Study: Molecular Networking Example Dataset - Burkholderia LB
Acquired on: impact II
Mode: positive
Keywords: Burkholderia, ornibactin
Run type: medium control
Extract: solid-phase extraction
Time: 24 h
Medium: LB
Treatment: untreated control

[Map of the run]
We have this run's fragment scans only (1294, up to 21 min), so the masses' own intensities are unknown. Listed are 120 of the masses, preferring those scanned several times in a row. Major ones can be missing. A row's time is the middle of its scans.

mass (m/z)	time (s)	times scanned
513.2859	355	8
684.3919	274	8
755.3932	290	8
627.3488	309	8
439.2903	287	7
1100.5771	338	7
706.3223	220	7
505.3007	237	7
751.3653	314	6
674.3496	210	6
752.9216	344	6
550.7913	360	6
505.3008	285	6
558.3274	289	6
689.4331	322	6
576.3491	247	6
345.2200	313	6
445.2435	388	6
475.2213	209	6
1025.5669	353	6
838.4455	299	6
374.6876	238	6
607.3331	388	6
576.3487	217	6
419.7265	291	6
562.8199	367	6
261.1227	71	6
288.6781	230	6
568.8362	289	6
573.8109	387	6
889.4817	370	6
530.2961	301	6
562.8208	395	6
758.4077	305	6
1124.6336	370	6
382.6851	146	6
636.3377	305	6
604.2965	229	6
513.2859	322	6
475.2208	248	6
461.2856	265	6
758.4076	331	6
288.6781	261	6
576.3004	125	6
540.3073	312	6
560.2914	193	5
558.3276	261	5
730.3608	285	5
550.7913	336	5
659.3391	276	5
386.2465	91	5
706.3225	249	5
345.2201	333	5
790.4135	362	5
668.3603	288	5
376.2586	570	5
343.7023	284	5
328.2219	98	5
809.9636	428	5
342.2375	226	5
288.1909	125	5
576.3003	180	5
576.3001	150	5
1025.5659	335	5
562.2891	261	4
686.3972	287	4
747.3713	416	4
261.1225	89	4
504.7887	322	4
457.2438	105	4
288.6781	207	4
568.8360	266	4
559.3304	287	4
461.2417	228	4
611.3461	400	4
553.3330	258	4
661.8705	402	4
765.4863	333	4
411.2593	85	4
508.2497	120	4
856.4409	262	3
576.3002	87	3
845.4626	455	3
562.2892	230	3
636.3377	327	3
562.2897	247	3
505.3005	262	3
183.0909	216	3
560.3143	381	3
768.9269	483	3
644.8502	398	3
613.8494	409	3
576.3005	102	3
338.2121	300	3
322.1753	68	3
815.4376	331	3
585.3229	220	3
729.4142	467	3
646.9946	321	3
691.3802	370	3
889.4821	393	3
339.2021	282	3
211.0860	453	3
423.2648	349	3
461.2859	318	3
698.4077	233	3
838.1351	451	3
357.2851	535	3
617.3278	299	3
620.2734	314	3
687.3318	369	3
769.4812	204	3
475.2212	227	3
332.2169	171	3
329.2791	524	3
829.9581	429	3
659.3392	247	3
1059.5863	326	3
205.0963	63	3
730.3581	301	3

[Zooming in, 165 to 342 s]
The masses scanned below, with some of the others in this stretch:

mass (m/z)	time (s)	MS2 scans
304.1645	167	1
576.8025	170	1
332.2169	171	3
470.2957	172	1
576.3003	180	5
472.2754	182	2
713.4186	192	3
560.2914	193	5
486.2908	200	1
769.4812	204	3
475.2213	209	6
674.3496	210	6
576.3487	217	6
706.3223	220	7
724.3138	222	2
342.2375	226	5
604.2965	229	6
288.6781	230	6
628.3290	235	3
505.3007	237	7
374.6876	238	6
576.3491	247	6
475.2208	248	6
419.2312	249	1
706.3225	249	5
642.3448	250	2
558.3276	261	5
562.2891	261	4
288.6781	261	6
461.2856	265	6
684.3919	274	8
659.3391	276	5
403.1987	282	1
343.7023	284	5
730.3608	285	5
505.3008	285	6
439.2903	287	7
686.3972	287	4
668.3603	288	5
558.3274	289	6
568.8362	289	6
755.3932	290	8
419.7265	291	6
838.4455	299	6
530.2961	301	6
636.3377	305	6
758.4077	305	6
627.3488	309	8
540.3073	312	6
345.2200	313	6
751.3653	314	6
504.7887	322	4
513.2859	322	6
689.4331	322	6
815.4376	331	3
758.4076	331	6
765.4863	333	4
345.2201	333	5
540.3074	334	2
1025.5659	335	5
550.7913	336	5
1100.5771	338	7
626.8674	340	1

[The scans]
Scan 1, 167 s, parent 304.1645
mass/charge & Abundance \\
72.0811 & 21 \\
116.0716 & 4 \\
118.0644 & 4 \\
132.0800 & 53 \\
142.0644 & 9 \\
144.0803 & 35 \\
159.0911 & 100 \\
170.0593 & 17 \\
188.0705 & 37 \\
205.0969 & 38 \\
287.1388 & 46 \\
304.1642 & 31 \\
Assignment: Likely tryptophylvaline, CC(C)C(NC(=O)C(N)Cc1c[nH]c2ccccc12)C(=O)O or a close isomer (C16H21N3O3, [M+H]+). Estimated probability 0.72. Likely class: Carboxylic acids and derivatives.
Fragment ions:
  304.1642 C16H22N3O3+ precursor
  287.1388 C16H19N2O3+ (loss of NH3)
  205.0969 C11H13N2O2+ (loss of C5H9NO)
  188.0705 C11H10NO2+
  170.0593 C11H8NO+
  159.0911 C10H11N2+
  144.0803 C10H10N+
  142.0644 C10H8N+
  132.0800 C9H10N+
  118.0644 C8H8N+
  72.0811 C4H10N+

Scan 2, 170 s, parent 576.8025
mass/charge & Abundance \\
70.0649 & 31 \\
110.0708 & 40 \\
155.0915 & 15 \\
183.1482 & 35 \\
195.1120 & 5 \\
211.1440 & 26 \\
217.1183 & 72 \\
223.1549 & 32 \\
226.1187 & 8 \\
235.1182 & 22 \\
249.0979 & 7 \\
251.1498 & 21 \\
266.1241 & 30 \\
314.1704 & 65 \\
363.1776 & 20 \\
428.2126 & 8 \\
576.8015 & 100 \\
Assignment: By mass alone: 110.0708 C5H8N3+, 70.0649 C4H8N+. Often a marker: 110.0708 (histidine immonium), 70.0649 (proline immonium); isomers are possible.

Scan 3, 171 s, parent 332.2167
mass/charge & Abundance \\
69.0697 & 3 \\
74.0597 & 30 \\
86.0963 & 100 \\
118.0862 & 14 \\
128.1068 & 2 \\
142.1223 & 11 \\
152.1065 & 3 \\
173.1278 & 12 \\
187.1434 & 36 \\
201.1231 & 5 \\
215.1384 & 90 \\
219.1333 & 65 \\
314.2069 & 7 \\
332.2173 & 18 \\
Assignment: Likely formula C15H29N3O5 ([M+H]+, ion C15H30N3O5+). Estimated probability 0.98. Likely class: Polypeptides.
Structure candidates for C15H29N3O5 [M+H]+, most likely first:
  Ile-Thr-Val, CCC(C)C(N)C(=O)NC(C(=O)NC(C(=O)O)C(C)C)C(C)O, p=0.28
  Leu-Thr-Val, CC(C)CC(N)C(=O)NC(C(=O)NC(C(=O)O)C(C)C)C(C)O, p=0.18
  none of these, p=0.54
Fragment ions:
  332.2173 C15H30N3O5+ precursor
  314.2069 C15H28N3O4+ (loss of H2O)
  219.1333 C9H19N2O4+
  215.1384 C10H19N2O3+
  201.1231 C9H17N2O3+
  187.1434 C9H19N2O2+
  173.1278 C8H17N2O2+
  142.1223 C8H16NO+
  118.0862 C5H12NO2+
  86.0963 C5H12N+
  74.0597 C3H8NO+

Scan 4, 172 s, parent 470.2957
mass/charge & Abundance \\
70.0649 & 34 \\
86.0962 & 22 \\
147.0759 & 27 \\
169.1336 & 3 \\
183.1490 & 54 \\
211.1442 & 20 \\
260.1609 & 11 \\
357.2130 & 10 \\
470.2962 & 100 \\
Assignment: Likely formula C22H39N5O6 ([M+H]+, ion C22H40N5O6+). Estimated probability 0.98.
Fragment ions:
  470.2962 C22H40N5O6+ precursor
  357.2130 C16H29N4O5+
  260.1609 C11H22N3O4+
  211.1442 C11H19N2O2+
  183.1490 C10H19N2O+
  169.1336 C9H17N2O+
  147.0759 C5H11N2O3+
  86.0962 C5H12N+
  70.0649 C4H8N+

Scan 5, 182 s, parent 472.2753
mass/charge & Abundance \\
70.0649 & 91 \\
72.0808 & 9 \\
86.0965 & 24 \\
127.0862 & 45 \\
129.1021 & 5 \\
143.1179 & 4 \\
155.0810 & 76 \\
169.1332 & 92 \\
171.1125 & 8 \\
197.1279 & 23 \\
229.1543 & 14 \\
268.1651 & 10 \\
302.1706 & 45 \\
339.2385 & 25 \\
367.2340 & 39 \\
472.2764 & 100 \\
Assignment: Likely formula C21H37N5O7 ([M+H]+, ion C21H38N5O7+). Estimated probability 0.98. Likely class: Polypeptides.
Structure candidates for C21H37N5O7 [M+H]+, most likely first:
  CC(C)CC(N)C(=O)NCC(=O)N1CCCC1C(=O)NC(C(=O)NC(CO)C(=O)O)C(C)C (in silico), p=0.08
  CCC(C)C(N)C(=O)NCC(=O)N1CCCC1C(=O)NC(C(=O)NC(CO)C(=O)O)C(C)C (in silico), p=0.05
  none of these, p=0.87
Fragment ions:
  472.2764 C21H38N5O7+ precursor
  367.2340 C18H31N4O4+
  302.1706 C13H24N3O5+
  268.1651 C13H22N3O3+
  229.1543 C11H21N2O3+
  197.1279 C10H17N2O2+
  171.1125 C8H15N2O2+
  169.1332 C9H17N2O+
  155.0810 C7H11N2O2+
  129.1021 C6H13N2O+
  127.0862 C6H11N2O+
  86.0965 C5H12N+
  72.0808 C4H10N+
  70.0649 C4H8N+

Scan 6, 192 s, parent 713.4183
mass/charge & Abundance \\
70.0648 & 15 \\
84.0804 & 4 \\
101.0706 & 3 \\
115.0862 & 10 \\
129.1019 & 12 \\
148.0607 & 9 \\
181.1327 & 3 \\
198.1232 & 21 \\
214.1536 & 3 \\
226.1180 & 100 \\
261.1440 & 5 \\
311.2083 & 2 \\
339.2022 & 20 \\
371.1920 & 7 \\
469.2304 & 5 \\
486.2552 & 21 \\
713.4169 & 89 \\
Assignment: Likely formula C32H56N8O10 ([M+H]+, ion C32H57N8O10+). Estimated probability 0.97. Likely class: Carboxylic acids and derivatives.
Fragment ions:
  713.4169 C32H57N8O10+ precursor
  486.2552 C21H36N5O8+
  261.1440 C11H21N2O5+
  226.1180 C10H16N3O3+
  198.1232 C9H16N3O2+
  129.1019 C6H13N2O+
  115.0862 C5H11N2O+
  84.0804 C5H10N+
  70.0648 C4H8N+

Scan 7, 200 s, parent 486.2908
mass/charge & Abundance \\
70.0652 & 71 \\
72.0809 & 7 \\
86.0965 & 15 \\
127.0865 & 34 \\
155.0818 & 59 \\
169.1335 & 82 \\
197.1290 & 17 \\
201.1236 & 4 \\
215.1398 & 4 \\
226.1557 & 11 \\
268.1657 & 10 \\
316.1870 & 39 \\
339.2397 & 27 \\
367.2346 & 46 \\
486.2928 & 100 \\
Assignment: Likely formula C22H39N5O7 ([M+H]+, ion C22H40N5O7+). Estimated probability 0.98. Likely class: Polypeptides.
Fragment ions:
  486.2928 C22H40N5O7+ precursor
  316.1870 C14H26N3O5+
  268.1657 C13H22N3O3+
  201.1236 C9H17N2O3+
  197.1290 C10H17N2O2+
  169.1335 C9H17N2O+
  155.0818 C7H11N2O2+
  127.0865 C6H11N2O+
  86.0965 C5H12N+
  72.0809 C4H10N+
  70.0652 C4H8N+

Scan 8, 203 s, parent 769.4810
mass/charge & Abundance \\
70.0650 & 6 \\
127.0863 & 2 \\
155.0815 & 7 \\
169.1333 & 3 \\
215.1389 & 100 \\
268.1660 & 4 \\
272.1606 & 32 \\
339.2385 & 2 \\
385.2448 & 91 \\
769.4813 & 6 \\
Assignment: The ion is C36H65N8O10+. Estimated probability 0.99.
Fragment ions:
  769.4813 C36H65N8O10+ precursor
  215.1389 C10H19N2O3+
  155.0815 C7H11N2O2+
  70.0650 C4H8N+

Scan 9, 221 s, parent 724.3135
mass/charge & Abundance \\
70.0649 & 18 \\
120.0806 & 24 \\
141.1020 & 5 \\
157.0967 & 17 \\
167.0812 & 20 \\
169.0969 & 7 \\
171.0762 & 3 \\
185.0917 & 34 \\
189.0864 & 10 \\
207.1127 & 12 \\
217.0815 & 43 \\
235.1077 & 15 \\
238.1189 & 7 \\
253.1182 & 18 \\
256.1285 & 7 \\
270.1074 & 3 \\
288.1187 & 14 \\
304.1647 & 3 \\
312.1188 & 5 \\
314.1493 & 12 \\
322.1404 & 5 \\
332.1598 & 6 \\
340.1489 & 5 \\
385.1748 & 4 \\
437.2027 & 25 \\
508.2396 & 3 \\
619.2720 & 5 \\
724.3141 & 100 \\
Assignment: Likely formula C31H45N7O13 ([M+H]+, ion C31H46N7O13+). Estimated probability 0.91.
Fragment ions:
  724.3141 C31H46N7O13+ precursor
  619.2720 C28H39N6O10+
  385.1748 C21H25N2O5+
  340.1489 C15H22N3O6+
  332.1598 C17H22N3O4+
  314.1493 C17H20N3O3+
  304.1647 C16H22N3O3+
  288.1187 C11H18N3O6+
  270.1074 C11H16N3O5+
  256.1285 C11H18N3O4+
  253.1182 C12H17N2O4+
  238.1189 C11H16N3O3+
  235.1077 C12H15N2O3+
  217.0815 C8H13N2O5+
  207.1127 C11H15N2O2+
  189.0864 C7H13N2O4+
  185.0917 C8H13N2O3+
  171.0762 C7H11N2O3+
  169.0969 C8H13N2O2+
  167.0812 C8H11N2O2+
  157.0967 C7H13N2O2+
  141.1020 C7H13N2O+
  120.0806 C8H10N+
  70.0649 C4H8N+

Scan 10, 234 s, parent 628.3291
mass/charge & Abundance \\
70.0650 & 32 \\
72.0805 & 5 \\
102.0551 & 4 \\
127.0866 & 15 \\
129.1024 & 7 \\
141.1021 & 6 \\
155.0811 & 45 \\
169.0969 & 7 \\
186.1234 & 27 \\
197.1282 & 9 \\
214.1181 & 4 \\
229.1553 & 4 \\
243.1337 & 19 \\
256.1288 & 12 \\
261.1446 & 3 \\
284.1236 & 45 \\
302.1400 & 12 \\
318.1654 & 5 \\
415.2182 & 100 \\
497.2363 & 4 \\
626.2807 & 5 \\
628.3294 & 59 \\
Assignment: Likely formula C27H45N7O10 ([M+H]+, ion C27H46N7O10+). Estimated probability 0.91. Likely class: Carboxylic acids and derivatives.
Fragment ions:
  628.3294 C27H46N7O10+ precursor
  415.2182 C18H31N4O7+
  318.1654 C13H24N3O6+
  302.1400 C18H16N5+
  284.1236 C12H18N3O5+
  256.1288 C11H18N3O4+
  243.1337 C11H19N2O4+
  214.1181 C9H16N3O3+
  197.1282 C10H17N2O2+
  186.1234 C8H16N3O2+
  169.0969 C8H13N2O2+
  155.0811 C7H11N2O2+
  141.1021 C7H13N2O+
  129.1024 C6H13N2O+
  127.0866 C6H11N2O+
  72.0805 C4H10N+
  70.0650 C4H8N+

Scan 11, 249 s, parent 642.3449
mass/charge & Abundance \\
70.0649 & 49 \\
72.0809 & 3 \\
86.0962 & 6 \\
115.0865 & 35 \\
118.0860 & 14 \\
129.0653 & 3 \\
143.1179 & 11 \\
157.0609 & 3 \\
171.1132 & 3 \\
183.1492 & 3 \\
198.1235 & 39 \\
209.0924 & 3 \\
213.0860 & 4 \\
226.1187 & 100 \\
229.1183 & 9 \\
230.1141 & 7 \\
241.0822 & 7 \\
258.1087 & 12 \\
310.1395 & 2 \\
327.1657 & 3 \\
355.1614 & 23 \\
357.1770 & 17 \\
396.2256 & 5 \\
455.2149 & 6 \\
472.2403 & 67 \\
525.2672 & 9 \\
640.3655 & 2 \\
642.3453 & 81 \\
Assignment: Likely formula C28H47N7O10 ([M+H]+, ion C28H48N7O10+). Estimated probability 0.98.
Fragment ions:
  642.3453 C28H48N7O10+ precursor
  472.2403 C20H34N5O8+
  357.1770 C15H25N4O6+
  355.1614 C15H23N4O6+
  226.1187 C10H16N3O3+
  213.0860 C9H13N2O4+
  198.1235 C9H16N3O2+
  143.1179 C7H15N2O+
  118.0860 C5H12NO2+
  115.0865 C5H11N2O+
  86.0962 C5H12N+
  70.0649 C4H8N+

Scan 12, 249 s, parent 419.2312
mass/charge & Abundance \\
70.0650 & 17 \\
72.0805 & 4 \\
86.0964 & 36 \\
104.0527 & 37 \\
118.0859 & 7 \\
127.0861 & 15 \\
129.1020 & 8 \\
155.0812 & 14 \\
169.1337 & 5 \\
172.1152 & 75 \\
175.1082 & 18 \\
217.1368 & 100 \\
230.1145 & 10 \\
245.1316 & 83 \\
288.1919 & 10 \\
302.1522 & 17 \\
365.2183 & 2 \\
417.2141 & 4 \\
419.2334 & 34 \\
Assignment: Likely formula C18H34N4O5S ([M+H]+, ion C18H35N4O5S+). Estimated probability 0.99. Likely class: Polypeptides.
Structure candidates for C18H34N4O5S [M+H]+, most likely first:
  CSCCC(N)C(=O)NC(CC(C)C)C(=O)NCC(=O)NC(C(=O)O)C(C)C (in silico), p=0.07
  CCC(C)C(NC(=O)C(N)CCSC)C(=O)NCC(=O)NC(C(=O)O)C(C)C (in silico), p=0.05
  none of these, p=0.88
Fragment ions:
  419.2334 C18H35N4O5S+ precursor
  302.1522 C13H24N3O3S+
  288.1919 C13H26N3O4+
  245.1316 C11H21N2O2S+
  217.1368 C10H21N2OS+
  175.1082 C7H15N2O3+
  172.1152 C9H18NS+
  169.1337 C9H17N2O+
  155.0812 C7H11N2O2+
  129.1020 C6H13N2O+
  127.0861 C6H11N2O+
  118.0859 C5H12NO2+
  104.0527 C4H10NS+
  86.0964 C5H12N+
  70.0650 C4H8N+

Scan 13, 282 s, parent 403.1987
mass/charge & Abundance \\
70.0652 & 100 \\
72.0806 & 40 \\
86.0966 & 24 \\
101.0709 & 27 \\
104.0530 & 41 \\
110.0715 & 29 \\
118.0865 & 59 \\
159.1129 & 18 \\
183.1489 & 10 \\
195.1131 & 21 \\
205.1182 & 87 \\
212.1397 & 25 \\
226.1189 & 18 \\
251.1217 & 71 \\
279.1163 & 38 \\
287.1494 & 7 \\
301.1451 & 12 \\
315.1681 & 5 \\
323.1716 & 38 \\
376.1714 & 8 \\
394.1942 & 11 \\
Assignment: By mass alone: 159.1129 C7H15N2O2+, 118.0865 C5H12NO2+, 110.0715 C5H8N3+, 101.0709 C4H9N2O+, 86.0966 C5H12N+, 72.0806 C4H10N+, 70.0652 C4H8N+. Often a marker: 110.0715 (histidine immonium), 86.0966 (leucine or isoleucine immonium), 70.0652 (proline immonium); isomers are possible.

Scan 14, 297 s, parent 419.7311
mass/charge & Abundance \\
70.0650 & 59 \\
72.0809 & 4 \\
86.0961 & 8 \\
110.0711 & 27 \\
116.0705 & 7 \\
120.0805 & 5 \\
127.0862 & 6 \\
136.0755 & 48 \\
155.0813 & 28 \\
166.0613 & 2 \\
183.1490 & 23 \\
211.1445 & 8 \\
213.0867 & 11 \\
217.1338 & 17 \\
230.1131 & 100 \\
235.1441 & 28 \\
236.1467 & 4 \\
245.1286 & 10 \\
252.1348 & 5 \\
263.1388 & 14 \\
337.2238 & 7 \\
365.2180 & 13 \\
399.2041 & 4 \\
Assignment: By mass alone: 155.0813 C7H11N2O2+, 136.0755 C8H10NO+, 127.0862 C6H11N2O+, 120.0805 C8H10N+, 116.0705 C5H10NO2+, 110.0711 C5H8N3+, 86.0961 C5H12N+, 70.0650 C4H8N+. Often a marker: 136.0755 (tyrosine immonium), 110.0711 (histidine immonium), 70.0650 (proline immonium); isomers are possible.

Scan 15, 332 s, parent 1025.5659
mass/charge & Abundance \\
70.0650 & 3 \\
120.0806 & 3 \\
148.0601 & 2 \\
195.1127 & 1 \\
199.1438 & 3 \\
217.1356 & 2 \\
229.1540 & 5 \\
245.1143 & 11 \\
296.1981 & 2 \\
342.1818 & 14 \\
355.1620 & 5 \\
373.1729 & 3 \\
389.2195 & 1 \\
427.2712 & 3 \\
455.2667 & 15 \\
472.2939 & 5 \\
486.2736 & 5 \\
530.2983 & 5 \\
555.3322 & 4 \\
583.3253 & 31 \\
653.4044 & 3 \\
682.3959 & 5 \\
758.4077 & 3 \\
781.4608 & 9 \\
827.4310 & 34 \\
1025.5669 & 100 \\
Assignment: Ion formula probably C50H77N10O13+. Estimated probability 0.55.
Fragment ions:
  1025.5669 C50H77N10O13+ precursor
  486.2736 C30H36N3O3+
  373.1729 C16H21N8O3+
  245.1143 C11H13N6O+
  229.1540 C11H21N2O3+
  199.1438 C10H19N2O2+
  148.0601 C5H10NO4+
  120.0806 C8H10N+
  70.0650 C4H8N+

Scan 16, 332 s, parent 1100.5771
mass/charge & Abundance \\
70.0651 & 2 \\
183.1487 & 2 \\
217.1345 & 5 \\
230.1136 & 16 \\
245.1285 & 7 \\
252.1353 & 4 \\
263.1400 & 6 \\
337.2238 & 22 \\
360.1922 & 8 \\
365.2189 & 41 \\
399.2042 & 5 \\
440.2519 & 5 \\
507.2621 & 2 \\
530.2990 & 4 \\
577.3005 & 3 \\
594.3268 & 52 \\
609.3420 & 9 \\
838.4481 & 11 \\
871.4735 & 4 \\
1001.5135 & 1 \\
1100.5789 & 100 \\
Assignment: The ion is C55H78N11O13+. Estimated probability 0.98. Likely class: Carboxylic acids and derivatives.
Fragment ions:
  1100.5789 C55H78N11O13+ precursor
  440.2519 C21H30N9O2+
  337.2238 C17H29N4O3+
  245.1285 C14H17N2O2+

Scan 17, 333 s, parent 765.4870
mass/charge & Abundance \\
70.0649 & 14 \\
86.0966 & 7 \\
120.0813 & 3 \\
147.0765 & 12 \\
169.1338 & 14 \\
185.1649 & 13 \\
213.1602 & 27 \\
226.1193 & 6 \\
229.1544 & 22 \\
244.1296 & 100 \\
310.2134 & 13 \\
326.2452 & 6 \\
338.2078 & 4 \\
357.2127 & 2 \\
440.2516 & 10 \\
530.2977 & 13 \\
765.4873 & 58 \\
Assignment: Ion formula probably C37H65N8O9+. Estimated probability 0.66.
Fragment ions:
  765.4873 C37H65N8O9+ precursor
  310.2134 C18H30O4+•
  229.1544 C11H21N2O3+
  213.1602 C11H21N2O2+
  185.1649 C10H21N2O+
  169.1338 C9H17N2O+
  147.0765 C5H11N2O3+
  86.0966 C5H12N+
  70.0649 C4H8N+

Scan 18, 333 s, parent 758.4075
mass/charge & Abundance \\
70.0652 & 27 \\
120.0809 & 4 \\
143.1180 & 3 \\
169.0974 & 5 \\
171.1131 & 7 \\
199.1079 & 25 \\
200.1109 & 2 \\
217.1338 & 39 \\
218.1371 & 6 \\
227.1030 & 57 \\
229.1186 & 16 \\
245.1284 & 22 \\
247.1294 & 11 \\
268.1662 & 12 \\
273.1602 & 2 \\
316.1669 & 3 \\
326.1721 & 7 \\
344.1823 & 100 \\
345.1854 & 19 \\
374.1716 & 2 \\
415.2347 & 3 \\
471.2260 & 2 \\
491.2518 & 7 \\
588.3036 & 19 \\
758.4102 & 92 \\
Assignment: Likely formula C37H55N7O10 ([M+H]+, ion C37H56N7O10+). Estimated probability 0.85. Likely class: Carboxylic acids and derivatives.
Structure candidates for C37H55N7O10 [M+H]+, most likely first:
  CC(NC(=O)C(N)C(C)C)C(=O)N1CCCC1C(=O)NC(Cc1ccccc1)C(=O)N1CCCC1C(=O)NC(CCC(=O)O)C(=O)NC(C(=O)O)C(C)C (in silico), p=0.22
  none of these, p=0.78
Fragment ions:
  758.4102 C37H56N7O10+ precursor
  326.1721 C16H20N7O+
  245.1284 C14H17N2O2+
  217.1338 C13H17N2O+
  199.1079 C9H15N2O3+
  171.1131 C8H15N2O2+
  169.0974 C8H13N2O2+
  70.0652 C4H8N+

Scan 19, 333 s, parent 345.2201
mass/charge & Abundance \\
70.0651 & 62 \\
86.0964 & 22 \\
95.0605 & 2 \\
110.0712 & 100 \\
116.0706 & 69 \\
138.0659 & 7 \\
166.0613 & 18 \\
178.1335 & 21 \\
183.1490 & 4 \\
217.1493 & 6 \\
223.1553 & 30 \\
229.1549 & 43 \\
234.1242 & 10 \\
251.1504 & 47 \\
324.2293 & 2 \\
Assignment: By mass alone: 138.0659 C6H8N3O+, 116.0706 C5H10NO2+, 110.0712 C5H8N3+, 86.0964 C5H12N+, 70.0651 C4H8N+. Often a marker: 110.0712 (histidine immonium), 86.0964 (leucine or isoleucine immonium), 70.0651 (proline immonium); isomers are possible.

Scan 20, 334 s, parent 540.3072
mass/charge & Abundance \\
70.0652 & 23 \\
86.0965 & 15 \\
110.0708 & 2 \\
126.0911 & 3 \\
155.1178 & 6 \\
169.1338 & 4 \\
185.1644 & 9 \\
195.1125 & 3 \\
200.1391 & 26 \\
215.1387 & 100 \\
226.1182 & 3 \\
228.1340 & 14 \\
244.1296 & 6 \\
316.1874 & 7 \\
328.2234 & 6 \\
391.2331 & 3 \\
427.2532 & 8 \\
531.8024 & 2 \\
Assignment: By mass alone: 155.1178 C8H15N2O+, 86.0965 C5H12N+, 70.0652 C4H8N+. Often a marker: 70.0652 (proline immonium); isomers are possible.

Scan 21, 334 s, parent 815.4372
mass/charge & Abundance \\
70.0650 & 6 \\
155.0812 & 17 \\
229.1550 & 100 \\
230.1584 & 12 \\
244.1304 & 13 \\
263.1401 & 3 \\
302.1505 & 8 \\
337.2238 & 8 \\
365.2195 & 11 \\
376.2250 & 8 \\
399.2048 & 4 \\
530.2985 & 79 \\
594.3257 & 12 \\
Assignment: By mass alone: 155.0812 C7H11N2O2+, 70.0650 C4H8N+.

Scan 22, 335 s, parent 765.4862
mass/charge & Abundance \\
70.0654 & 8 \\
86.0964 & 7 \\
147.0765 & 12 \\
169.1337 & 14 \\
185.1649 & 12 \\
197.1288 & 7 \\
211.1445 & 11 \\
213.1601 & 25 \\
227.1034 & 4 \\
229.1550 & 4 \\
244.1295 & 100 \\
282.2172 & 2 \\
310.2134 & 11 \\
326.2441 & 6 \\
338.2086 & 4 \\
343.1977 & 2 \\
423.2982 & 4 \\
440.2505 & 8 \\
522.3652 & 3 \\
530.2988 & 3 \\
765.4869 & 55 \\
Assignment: Likely formula C37H64N8O9 ([M+H]+, ion C37H65N8O9+). Estimated probability 0.77.
Fragment ions:
  765.4869 C37H65N8O9+ precursor
  440.2505 C20H34N5O6+
  338.2086 C18H24N7+
  326.2441 C17H32N3O3+
  310.2134 C18H30O4+•
  229.1550 C11H21N2O3+
  213.1601 C11H21N2O2+
  211.1445 C11H19N2O2+
  197.1288 C10H17N2O2+
  185.1649 C10H21N2O+
  169.1337 C9H17N2O+
  147.0765 C5H11N2O3+
  86.0964 C5H12N+
  70.0654 C4H8N+

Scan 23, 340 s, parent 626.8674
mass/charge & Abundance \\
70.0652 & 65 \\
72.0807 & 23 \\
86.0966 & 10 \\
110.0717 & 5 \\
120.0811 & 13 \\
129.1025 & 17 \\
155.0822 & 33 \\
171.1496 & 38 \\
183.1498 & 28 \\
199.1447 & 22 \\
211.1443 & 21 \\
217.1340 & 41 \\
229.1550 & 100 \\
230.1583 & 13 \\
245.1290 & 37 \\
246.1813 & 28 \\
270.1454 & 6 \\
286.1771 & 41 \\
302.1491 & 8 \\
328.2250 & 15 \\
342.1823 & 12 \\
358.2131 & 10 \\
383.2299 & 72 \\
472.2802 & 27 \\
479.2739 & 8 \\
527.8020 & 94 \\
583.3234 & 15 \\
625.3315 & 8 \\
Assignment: By mass alone: 129.1025 C6H13N2O+, 120.0811 C8H10N+, 86.0966 C5H12N+, 72.0807 C4H10N+, 70.0652 C4H8N+. Often a marker: 70.0652 (proline immonium); isomers are possible.

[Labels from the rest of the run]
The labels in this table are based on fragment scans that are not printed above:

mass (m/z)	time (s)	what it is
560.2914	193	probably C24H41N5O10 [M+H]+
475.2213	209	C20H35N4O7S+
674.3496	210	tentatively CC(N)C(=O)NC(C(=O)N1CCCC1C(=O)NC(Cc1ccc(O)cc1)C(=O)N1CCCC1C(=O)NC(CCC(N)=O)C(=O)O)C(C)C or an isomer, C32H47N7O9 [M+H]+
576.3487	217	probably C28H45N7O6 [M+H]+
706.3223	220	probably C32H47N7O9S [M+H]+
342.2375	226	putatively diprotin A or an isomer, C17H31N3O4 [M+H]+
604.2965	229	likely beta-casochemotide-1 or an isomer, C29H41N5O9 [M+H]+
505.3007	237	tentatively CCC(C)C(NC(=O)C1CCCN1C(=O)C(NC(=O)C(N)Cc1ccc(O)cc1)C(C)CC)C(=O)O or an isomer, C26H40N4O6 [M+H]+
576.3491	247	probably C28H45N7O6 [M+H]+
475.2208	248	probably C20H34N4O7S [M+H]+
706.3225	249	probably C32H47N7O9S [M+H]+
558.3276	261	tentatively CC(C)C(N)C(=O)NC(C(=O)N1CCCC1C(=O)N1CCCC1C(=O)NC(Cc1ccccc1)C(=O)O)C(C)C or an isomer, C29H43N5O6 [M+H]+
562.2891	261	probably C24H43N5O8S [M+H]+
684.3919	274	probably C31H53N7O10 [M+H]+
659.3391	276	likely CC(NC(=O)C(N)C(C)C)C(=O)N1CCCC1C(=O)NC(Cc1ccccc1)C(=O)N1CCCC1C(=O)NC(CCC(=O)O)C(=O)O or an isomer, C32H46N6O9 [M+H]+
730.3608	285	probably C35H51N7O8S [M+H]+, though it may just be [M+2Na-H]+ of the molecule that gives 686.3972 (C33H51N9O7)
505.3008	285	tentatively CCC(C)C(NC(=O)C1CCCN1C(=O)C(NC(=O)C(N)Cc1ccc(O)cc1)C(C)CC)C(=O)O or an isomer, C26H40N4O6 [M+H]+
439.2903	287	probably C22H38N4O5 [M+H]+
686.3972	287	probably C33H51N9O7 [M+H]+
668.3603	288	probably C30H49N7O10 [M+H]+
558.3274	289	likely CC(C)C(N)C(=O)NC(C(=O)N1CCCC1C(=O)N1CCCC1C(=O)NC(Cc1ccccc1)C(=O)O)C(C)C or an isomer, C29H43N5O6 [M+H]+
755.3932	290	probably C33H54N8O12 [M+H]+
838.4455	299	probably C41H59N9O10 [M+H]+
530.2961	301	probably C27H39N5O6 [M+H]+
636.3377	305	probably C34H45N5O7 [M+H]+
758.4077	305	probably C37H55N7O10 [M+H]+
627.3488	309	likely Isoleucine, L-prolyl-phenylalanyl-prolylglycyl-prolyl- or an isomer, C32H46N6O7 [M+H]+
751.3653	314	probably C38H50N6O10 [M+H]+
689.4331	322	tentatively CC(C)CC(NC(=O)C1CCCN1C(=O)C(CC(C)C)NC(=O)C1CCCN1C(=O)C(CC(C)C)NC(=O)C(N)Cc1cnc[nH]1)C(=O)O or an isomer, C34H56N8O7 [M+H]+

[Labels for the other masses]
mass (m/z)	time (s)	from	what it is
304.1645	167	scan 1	likely tryptophylvaline or an isomer, C16H21N3O3 [M+H]+
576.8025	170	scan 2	unassigned
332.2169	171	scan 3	probably C15H29N3O5 [M+H]+
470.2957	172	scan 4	probably C22H39N5O6 [M+H]+
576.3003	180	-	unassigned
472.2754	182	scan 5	probably C21H37N5O7 [M+H]+
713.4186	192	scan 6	probably C32H56N8O10 [M+H]+
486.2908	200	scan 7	probably C22H39N5O7 [M+H]+
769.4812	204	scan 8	C36H65N8O10+
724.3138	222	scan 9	probably C31H45N7O13 [M+H]+
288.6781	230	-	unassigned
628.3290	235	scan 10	probably C27H45N7O10 [M+H]+
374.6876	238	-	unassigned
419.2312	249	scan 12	probably C18H34N4O5S [M+H]+
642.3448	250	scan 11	probably C28H47N7O10 [M+H]+
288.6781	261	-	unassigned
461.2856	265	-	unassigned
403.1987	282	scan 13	unassigned
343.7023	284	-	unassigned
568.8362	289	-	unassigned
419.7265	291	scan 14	unassigned
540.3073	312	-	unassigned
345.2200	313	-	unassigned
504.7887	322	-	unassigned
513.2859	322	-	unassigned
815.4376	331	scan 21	unassigned
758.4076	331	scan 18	probably C37H55N7O10 [M+H]+
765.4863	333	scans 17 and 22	probably C37H64N8O9 [M+H]+
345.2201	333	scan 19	unassigned
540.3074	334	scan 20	unassigned
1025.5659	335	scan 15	tentatively C50H77N10O13+
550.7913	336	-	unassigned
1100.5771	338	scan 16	C55H78N11O13+
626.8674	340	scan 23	unassigned